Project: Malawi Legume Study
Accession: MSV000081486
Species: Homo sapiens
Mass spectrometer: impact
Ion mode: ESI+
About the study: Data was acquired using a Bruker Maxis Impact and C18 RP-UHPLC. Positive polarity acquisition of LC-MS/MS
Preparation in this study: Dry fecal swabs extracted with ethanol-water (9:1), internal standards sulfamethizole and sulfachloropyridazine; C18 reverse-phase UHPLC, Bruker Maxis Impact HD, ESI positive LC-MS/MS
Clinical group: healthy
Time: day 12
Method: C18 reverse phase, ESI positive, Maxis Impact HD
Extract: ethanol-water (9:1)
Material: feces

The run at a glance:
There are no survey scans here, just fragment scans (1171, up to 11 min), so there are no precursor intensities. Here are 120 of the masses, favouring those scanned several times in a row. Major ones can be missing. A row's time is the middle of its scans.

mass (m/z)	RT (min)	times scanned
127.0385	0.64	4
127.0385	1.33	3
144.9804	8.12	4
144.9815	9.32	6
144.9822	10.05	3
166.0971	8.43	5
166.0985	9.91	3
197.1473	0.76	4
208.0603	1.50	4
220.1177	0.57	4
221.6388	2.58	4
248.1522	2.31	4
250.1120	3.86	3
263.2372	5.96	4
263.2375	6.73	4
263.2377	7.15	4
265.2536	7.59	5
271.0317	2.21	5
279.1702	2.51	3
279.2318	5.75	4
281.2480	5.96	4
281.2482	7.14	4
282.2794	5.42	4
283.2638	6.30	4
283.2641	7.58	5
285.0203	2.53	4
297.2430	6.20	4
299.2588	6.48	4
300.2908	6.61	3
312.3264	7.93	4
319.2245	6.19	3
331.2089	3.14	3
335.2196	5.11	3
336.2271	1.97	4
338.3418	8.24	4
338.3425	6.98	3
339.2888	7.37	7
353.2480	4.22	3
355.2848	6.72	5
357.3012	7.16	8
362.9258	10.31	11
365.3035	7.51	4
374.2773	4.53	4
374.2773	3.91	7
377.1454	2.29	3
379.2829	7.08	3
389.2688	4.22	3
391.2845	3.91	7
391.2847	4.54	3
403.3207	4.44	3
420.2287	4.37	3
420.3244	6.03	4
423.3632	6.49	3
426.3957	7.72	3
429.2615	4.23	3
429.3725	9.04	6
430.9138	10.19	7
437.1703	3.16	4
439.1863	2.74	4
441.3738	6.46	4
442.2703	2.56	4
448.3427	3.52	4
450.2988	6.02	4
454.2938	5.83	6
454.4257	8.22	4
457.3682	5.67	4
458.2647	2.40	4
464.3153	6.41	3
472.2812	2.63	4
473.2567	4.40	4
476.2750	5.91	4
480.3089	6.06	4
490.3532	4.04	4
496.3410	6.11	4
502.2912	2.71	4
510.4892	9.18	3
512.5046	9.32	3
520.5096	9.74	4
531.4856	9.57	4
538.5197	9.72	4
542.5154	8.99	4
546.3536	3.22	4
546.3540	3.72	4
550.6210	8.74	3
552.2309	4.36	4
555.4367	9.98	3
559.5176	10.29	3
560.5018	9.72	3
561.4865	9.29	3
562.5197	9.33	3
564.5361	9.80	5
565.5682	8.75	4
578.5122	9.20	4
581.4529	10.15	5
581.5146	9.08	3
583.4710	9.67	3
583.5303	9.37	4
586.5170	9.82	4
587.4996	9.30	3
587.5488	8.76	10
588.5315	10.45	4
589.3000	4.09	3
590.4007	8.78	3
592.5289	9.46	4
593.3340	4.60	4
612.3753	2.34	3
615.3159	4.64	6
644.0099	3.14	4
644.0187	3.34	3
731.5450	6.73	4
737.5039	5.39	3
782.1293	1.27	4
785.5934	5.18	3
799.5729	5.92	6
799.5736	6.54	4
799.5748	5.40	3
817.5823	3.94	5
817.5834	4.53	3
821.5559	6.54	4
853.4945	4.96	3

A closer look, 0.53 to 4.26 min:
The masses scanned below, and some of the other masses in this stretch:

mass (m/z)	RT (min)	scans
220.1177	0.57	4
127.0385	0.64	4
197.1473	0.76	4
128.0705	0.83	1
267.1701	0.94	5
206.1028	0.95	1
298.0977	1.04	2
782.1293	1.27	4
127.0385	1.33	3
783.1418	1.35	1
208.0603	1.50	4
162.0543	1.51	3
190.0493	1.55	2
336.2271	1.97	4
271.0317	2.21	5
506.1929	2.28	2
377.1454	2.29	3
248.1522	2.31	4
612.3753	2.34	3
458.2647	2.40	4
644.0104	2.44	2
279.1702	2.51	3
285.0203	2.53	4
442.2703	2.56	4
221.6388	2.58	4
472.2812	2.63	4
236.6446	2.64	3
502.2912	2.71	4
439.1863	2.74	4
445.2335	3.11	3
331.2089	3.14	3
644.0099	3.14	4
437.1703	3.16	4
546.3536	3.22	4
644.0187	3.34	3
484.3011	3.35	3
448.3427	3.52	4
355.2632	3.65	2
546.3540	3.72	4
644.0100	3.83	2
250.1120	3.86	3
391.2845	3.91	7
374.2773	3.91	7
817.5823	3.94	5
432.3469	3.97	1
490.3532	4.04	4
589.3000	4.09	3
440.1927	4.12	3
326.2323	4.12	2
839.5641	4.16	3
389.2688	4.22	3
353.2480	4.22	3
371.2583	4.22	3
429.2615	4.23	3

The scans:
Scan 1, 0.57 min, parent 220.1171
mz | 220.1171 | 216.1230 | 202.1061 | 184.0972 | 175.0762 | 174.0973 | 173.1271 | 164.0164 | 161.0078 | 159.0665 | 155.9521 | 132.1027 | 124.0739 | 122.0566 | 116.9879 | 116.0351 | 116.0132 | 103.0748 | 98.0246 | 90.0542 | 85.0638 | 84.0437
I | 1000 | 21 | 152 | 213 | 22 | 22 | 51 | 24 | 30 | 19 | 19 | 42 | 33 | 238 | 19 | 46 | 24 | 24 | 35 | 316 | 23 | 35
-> [M+H]+ of C9H17NO5, probably pantothenic acid, CC(C)(CO)C(O)C(=O)NCCC(=O)O.
Ranked candidates for C9H17NO5 [M+H]+: 0.85 pantothenic acid, CC(C)(CO)C(O)C(=O)NCCC(=O)O; 0.15 other
Peak formulas, by exact mass: 220.1171: C9H18NO5+ (precursor); 202.1061: C9H16NO4+ (loss of H2O); 184.0972: C9H14NO3+ (loss of 2 H2O); 132.1027: C6H14NO2+ (loss of C3H4O3); 116.0351: C4H6NO3+ (piece *C(=O)NCCC(=O)O); 103.0748: C5H11O2+ (piece *C(O)C(C)(C)CO); 90.0542: C3H8NO2+; 85.0638: C5H9O+; 84.0437: C4H6NO+

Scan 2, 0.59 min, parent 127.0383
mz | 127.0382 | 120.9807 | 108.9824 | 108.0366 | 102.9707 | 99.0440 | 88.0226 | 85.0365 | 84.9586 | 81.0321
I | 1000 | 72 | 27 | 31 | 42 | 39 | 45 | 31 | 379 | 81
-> Reads as inorganic or metal-containing ion.

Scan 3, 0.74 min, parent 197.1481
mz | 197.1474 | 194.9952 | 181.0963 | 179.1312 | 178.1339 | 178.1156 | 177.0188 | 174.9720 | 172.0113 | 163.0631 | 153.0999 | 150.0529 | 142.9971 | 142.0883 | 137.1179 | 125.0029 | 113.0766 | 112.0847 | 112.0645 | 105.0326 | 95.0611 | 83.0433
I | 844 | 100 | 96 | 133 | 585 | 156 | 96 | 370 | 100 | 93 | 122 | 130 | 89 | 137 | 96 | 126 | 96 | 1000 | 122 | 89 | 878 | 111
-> No formula scored well. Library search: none.

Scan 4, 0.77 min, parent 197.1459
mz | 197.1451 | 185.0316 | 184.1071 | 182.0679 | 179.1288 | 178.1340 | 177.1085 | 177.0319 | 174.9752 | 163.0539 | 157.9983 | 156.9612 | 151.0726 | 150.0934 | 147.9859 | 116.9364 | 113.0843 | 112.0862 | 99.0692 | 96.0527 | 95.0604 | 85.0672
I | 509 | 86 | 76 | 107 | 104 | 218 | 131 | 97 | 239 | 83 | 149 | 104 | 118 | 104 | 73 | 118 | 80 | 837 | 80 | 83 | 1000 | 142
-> No formula scored well. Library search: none.

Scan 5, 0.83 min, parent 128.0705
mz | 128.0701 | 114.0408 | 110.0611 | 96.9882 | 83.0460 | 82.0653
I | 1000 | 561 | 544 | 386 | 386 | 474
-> Likely formula C6H9NO2 ([M+H]+, ion C6H10NO2+).

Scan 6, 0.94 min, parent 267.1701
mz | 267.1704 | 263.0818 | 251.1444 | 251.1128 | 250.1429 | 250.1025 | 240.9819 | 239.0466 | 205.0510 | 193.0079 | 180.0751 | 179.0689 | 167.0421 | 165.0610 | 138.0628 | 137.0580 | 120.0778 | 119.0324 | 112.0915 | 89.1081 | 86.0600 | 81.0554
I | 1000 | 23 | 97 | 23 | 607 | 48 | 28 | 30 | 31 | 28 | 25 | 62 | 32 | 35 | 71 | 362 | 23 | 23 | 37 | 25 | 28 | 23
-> Likely formula C14H22N2O3 ([M+H]+, ion C14H23N2O3+). A better scan would help confirm this.
Ranked candidates for C14H22N2O3 [M+H]+: 0.12 COc1cc(CCC(=O)NCCCCN)ccc1O; 0.03 N-(5-aminopentyl)-3-(3,4-dihydroxyphenyl)propanamide, NCCCCCNC(=O)CCc1ccc(O)c(O)c1; 0.85 other
Peak formulas, by exact mass: 267.1704: C14H23N2O3+ (precursor); 250.1429: C14H20NO3+ (loss of NH3); 89.1081: C4H13N2+; 86.0600: C4H8NO+

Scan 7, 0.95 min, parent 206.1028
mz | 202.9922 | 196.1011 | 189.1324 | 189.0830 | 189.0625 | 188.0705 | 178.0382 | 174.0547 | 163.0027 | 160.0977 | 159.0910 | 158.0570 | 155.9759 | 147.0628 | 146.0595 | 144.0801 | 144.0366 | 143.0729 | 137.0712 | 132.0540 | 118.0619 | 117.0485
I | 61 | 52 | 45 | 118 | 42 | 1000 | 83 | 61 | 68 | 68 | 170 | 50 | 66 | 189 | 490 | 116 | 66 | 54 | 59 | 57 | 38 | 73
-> Fragments with one fitting formula: 159.0910 C10H11N2+, 144.0801 C10H10N+. Possible markers: 159.0910 (tryptophan immonium). No formula scored well. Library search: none.

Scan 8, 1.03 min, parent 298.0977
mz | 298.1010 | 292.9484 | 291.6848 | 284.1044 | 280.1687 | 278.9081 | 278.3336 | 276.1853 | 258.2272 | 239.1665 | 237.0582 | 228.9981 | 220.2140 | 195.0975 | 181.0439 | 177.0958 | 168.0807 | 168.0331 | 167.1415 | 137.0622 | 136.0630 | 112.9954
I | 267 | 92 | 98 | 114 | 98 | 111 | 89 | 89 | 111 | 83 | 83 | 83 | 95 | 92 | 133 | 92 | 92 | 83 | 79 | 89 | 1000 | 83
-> [M+H]+ of C11H15N5O3S; best candidate, uncertain: 5'-methylthioadenosine, CSCC1OC(n2cnc3c(N)ncnc32)C(O)C1O.
Ranked candidates for C11H15N5O3S [M+H]+: 0.56 5'-methylthioadenosine, CSCC1OC(n2cnc3c(N)ncnc32)C(O)C1O; 0.44 other
Peak formulas, by exact mass: 168.0331: C5H6N5S+; 137.0622: C5H13O2S+; 136.0630: C7H8N2O+•

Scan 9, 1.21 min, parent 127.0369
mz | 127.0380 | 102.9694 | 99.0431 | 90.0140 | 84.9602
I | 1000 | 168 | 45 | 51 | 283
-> Reads as inorganic or metal-containing ion. A better scan would help confirm this.

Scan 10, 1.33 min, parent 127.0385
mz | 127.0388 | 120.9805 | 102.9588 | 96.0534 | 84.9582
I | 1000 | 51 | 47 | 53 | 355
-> Ion formula C6H7O3+; adduct and structure open. A better scan would help confirm this.

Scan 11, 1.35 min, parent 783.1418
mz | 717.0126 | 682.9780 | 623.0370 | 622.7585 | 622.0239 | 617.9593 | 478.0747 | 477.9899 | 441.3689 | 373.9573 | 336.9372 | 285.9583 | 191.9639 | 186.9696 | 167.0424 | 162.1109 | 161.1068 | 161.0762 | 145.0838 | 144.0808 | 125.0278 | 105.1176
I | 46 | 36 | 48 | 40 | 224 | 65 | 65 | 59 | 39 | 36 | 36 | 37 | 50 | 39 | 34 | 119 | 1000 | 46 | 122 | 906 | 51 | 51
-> Fragments with one fitting formula: 161.1068 C10H13N2+, 144.0808 C10H10N+. No formula scored well. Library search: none.

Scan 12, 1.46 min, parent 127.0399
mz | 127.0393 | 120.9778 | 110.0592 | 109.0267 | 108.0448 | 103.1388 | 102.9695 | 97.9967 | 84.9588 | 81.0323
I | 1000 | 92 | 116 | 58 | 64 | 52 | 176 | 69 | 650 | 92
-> Tentative composition C6H7O3+. A better scan would help confirm this.

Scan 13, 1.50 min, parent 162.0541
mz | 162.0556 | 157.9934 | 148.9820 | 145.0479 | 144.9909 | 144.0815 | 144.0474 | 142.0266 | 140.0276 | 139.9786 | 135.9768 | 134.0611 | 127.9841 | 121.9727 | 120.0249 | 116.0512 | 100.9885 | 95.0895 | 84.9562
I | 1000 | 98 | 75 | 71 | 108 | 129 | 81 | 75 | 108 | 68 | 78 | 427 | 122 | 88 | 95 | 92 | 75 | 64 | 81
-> Ion formula C9H8NO2+; adduct and structure open. A better scan would help confirm this.

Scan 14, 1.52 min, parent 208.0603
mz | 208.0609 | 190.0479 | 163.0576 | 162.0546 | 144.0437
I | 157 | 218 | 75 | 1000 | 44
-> Likely formula C10H9NO4 ([M+H]+, ion C10H10NO4+). A better scan would help confirm this.
Peak formulas, by exact mass: 208.0609: C10H10NO4+ (precursor); 162.0546: C9H8NO2+ (loss of CH2O2); 144.0437: C9H6NO+ (loss of CH2O2 + H2O)

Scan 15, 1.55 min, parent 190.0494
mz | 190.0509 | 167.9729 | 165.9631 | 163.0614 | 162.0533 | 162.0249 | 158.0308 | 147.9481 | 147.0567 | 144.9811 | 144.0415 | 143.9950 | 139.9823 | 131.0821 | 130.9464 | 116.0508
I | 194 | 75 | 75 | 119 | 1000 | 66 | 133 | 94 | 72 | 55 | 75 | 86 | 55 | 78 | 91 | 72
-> Appears at about the same time as scan 14, and the two masses fit one molecule, C10H9NO4, as [M+H]+ there and [M+H-H2O]+ here. That would make the ion C10H8NO3+.

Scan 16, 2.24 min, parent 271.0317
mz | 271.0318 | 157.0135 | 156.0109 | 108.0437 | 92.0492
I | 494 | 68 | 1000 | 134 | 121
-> Putatively sulfamethizole (C9H10N4O2S2, [M+H]+): Cc1nnc(NS(=O)(=O)c2ccc(N)cc2)s1.
Peak formulas, by exact mass: 271.0318: C9H11N4O2S2+ (precursor); 156.0109: C6H6NO2S+ (piece *S(=O)(=O)c1ccc(N)cc1); 108.0437: C6H6NO+; 92.0492: C6H6N+ (piece *c1ccc(N)cc1)

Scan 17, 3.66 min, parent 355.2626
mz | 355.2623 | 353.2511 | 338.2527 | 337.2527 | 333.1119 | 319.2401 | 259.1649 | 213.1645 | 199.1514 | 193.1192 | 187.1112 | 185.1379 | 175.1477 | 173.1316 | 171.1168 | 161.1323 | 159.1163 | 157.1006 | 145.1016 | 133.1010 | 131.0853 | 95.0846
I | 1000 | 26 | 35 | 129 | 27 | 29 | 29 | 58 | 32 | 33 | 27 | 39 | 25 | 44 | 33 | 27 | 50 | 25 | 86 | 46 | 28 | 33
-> Ion formula C24H35O2+; adduct and structure open. May be an in-source fragment.
Peak formulas, by exact mass: 355.2623: C24H35O2+ (precursor); 337.2527: C24H33O+ (loss of H2O); 319.2401: C24H31+ (loss of 2 H2O); 213.1645: C16H21+; 187.1112: C13H15O+; 175.1477: C13H19+; 173.1316: C13H17+; 171.1168: C13H15+; 161.1323: C12H17+; 159.1163: C12H15+; 157.1006: C12H13+; 145.1016: C11H13+; 133.1010: C10H13+; 131.0853: C10H11+; 95.0846: C7H11+

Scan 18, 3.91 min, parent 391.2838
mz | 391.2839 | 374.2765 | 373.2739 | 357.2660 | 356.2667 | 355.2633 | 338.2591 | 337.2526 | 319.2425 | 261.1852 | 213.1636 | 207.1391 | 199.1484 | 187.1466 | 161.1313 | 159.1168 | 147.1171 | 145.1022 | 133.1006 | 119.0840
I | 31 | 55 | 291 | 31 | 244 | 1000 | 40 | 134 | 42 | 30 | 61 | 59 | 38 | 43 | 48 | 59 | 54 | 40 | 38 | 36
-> Ion formula C24H39O4+; adduct and structure open. Class: Steroids and steroid derivatives.
Peak formulas, by exact mass: 391.2839: C24H39O4+ (precursor); 373.2739: C24H37O3+ (loss of H2O); 355.2633: C24H35O2+ (loss of 2 H2O); 337.2526: C24H33O+ (loss of 3 H2O); 319.2425: C24H31+; 213.1636: C16H21+; 161.1313: C12H17+; 159.1168: C12H15+; 147.1171: C11H15+

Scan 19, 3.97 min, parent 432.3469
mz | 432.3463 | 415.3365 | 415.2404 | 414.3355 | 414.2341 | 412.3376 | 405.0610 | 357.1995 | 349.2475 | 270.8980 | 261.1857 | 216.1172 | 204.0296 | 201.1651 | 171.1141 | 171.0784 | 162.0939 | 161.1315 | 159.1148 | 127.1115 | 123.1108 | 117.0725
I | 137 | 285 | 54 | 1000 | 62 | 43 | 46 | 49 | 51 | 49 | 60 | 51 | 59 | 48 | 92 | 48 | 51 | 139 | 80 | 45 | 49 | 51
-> Ion formula C27H46NO3+; adduct and structure open.
Peak formulas, by exact mass: 432.3463: C27H46NO3+ (precursor); 414.3355: C27H44NO2+ (loss of H2O); 261.1857: C17H25O2+; 161.1315: C12H17+; 127.1115: C8H15O+

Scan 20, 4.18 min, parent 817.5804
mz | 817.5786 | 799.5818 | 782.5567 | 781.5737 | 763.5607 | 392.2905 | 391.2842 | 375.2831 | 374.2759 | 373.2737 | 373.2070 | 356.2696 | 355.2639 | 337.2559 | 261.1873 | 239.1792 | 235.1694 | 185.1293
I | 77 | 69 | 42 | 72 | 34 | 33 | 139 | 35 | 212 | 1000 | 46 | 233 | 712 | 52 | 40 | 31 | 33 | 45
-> Tentative composition C48H81O10+.
Peak formulas, by exact mass: 817.5786: C48H81O10+ (precursor); 391.2842: C24H39O4+; 373.2737: C24H37O3+; 373.2070: C15H33O10+; 355.2639: C24H35O2+

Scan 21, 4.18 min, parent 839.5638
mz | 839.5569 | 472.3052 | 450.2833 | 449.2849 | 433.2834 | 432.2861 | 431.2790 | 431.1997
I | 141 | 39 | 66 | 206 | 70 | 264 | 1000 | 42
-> Ion formula C48H80NaO10+; adduct and structure open.
Peak formulas, by exact mass: 839.5569: C48H80NaO10+ (precursor); 431.2790: C26H39O5+

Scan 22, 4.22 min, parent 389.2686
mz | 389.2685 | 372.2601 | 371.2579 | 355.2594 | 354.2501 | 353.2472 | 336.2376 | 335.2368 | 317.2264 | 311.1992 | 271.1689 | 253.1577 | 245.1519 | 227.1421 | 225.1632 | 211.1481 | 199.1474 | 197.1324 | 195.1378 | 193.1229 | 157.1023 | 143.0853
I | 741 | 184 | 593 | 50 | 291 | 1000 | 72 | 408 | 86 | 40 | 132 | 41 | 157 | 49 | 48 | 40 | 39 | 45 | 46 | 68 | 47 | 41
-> Ion formula C24H37O4+; adduct and structure open. Class: Steroids and steroid derivatives.
Peak formulas, by exact mass: 389.2685: C24H37O4+ (precursor); 371.2579: C24H35O3+ (loss of H2O); 353.2472: C24H33O2+ (loss of 2 H2O); 335.2368: C24H31O+ (loss of 3 H2O); 317.2264: C24H29+; 271.1689: C18H23O2+; 245.1519: C16H21O2+; 227.1421: C16H19O+; 225.1632: C17H21+; 197.1324: C15H17+; 195.1378: C12H19O2+; 193.1229: C12H17O2+; 143.0853: C11H11+

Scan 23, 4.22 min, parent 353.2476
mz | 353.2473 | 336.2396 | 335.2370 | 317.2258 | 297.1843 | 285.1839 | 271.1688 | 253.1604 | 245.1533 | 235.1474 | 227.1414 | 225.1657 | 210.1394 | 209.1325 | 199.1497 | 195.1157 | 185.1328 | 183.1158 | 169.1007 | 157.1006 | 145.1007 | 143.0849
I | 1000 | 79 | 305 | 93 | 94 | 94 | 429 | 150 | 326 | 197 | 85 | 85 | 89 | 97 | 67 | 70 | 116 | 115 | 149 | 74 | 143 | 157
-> Ion formula C24H33O2+; adduct and structure open. Class: Steroids and steroid derivatives. May be an in-source fragment.
Peak formulas, by exact mass: 353.2473: C24H33O2+ (precursor); 335.2370: C24H31O+ (loss of H2O); 317.2258: C24H29+ (loss of 2 H2O); 297.1843: C20H25O2+ (loss of C4H8); 285.1839: C19H25O2+ (loss of C5H8); 271.1688: C18H23O2+ (loss of C6H10); 245.1533: C16H21O2+; 235.1474: C18H19+; 210.1394: C16H18+•; 209.1325: C16H17+; 195.1157: C15H15+; 185.1328: C14H17+; 183.1158: C14H15+; 169.1007: C13H13+; 157.1006: C12H13+; 145.1007: C11H13+; 143.0849: C11H11+

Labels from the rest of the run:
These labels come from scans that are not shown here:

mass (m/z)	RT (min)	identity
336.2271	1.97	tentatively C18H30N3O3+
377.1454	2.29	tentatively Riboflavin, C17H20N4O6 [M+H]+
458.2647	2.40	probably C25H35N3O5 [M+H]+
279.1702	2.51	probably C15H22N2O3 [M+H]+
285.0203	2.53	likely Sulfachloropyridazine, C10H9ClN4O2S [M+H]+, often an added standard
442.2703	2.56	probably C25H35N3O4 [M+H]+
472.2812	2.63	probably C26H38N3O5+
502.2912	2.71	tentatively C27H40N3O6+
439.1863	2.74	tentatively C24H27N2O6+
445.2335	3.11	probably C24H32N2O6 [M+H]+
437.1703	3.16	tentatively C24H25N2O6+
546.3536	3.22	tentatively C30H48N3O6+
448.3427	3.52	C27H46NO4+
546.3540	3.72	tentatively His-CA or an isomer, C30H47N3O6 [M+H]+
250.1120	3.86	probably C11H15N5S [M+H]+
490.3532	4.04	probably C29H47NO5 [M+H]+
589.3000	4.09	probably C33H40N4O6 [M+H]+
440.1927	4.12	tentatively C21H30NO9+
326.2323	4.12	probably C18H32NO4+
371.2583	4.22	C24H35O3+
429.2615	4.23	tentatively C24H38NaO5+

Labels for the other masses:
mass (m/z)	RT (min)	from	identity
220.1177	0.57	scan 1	likely pantothenic acid, C9H17NO5 [M+H]+
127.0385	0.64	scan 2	probably an inorganic or metal-containing ion
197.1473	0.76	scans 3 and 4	no label
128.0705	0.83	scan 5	probably C6H9NO2 [M+H]+
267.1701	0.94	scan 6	probably C14H22N2O3 [M+H]+
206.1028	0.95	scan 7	no label
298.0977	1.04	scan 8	tentatively 5'-methylthioadenosine, C11H15N5O3S [M+H]+
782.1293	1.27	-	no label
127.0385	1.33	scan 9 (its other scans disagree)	probably an inorganic or metal-containing ion
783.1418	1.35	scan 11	no label
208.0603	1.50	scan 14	probably C10H9NO4 [M+H]+
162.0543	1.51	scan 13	probably C9H8NO2+
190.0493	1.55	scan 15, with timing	probably [M+H-H2O]+ of the molecule that gives 208.0603 (C10H9NO4)
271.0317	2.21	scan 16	putatively sulfamethizole, C9H10N4O2S2 [M+H]+, often an added standard
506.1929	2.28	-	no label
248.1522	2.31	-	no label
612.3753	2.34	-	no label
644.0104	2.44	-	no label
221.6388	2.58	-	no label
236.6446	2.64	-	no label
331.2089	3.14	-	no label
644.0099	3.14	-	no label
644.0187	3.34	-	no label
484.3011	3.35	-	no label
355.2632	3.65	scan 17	C24H35O2+
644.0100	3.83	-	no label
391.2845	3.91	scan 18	C24H39O4+
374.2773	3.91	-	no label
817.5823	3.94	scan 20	tentatively C48H81O10+
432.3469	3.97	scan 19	C27H46NO3+
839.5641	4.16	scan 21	C48H80NaO10+
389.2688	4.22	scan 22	C24H37O4+
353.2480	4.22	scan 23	C24H33O2+

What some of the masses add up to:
- At 1.50 min, 2 masses probably come from one molecule, C10H9NO4: 208.0603 [M+H]+ and 190.0493 [M+H-H2O]+.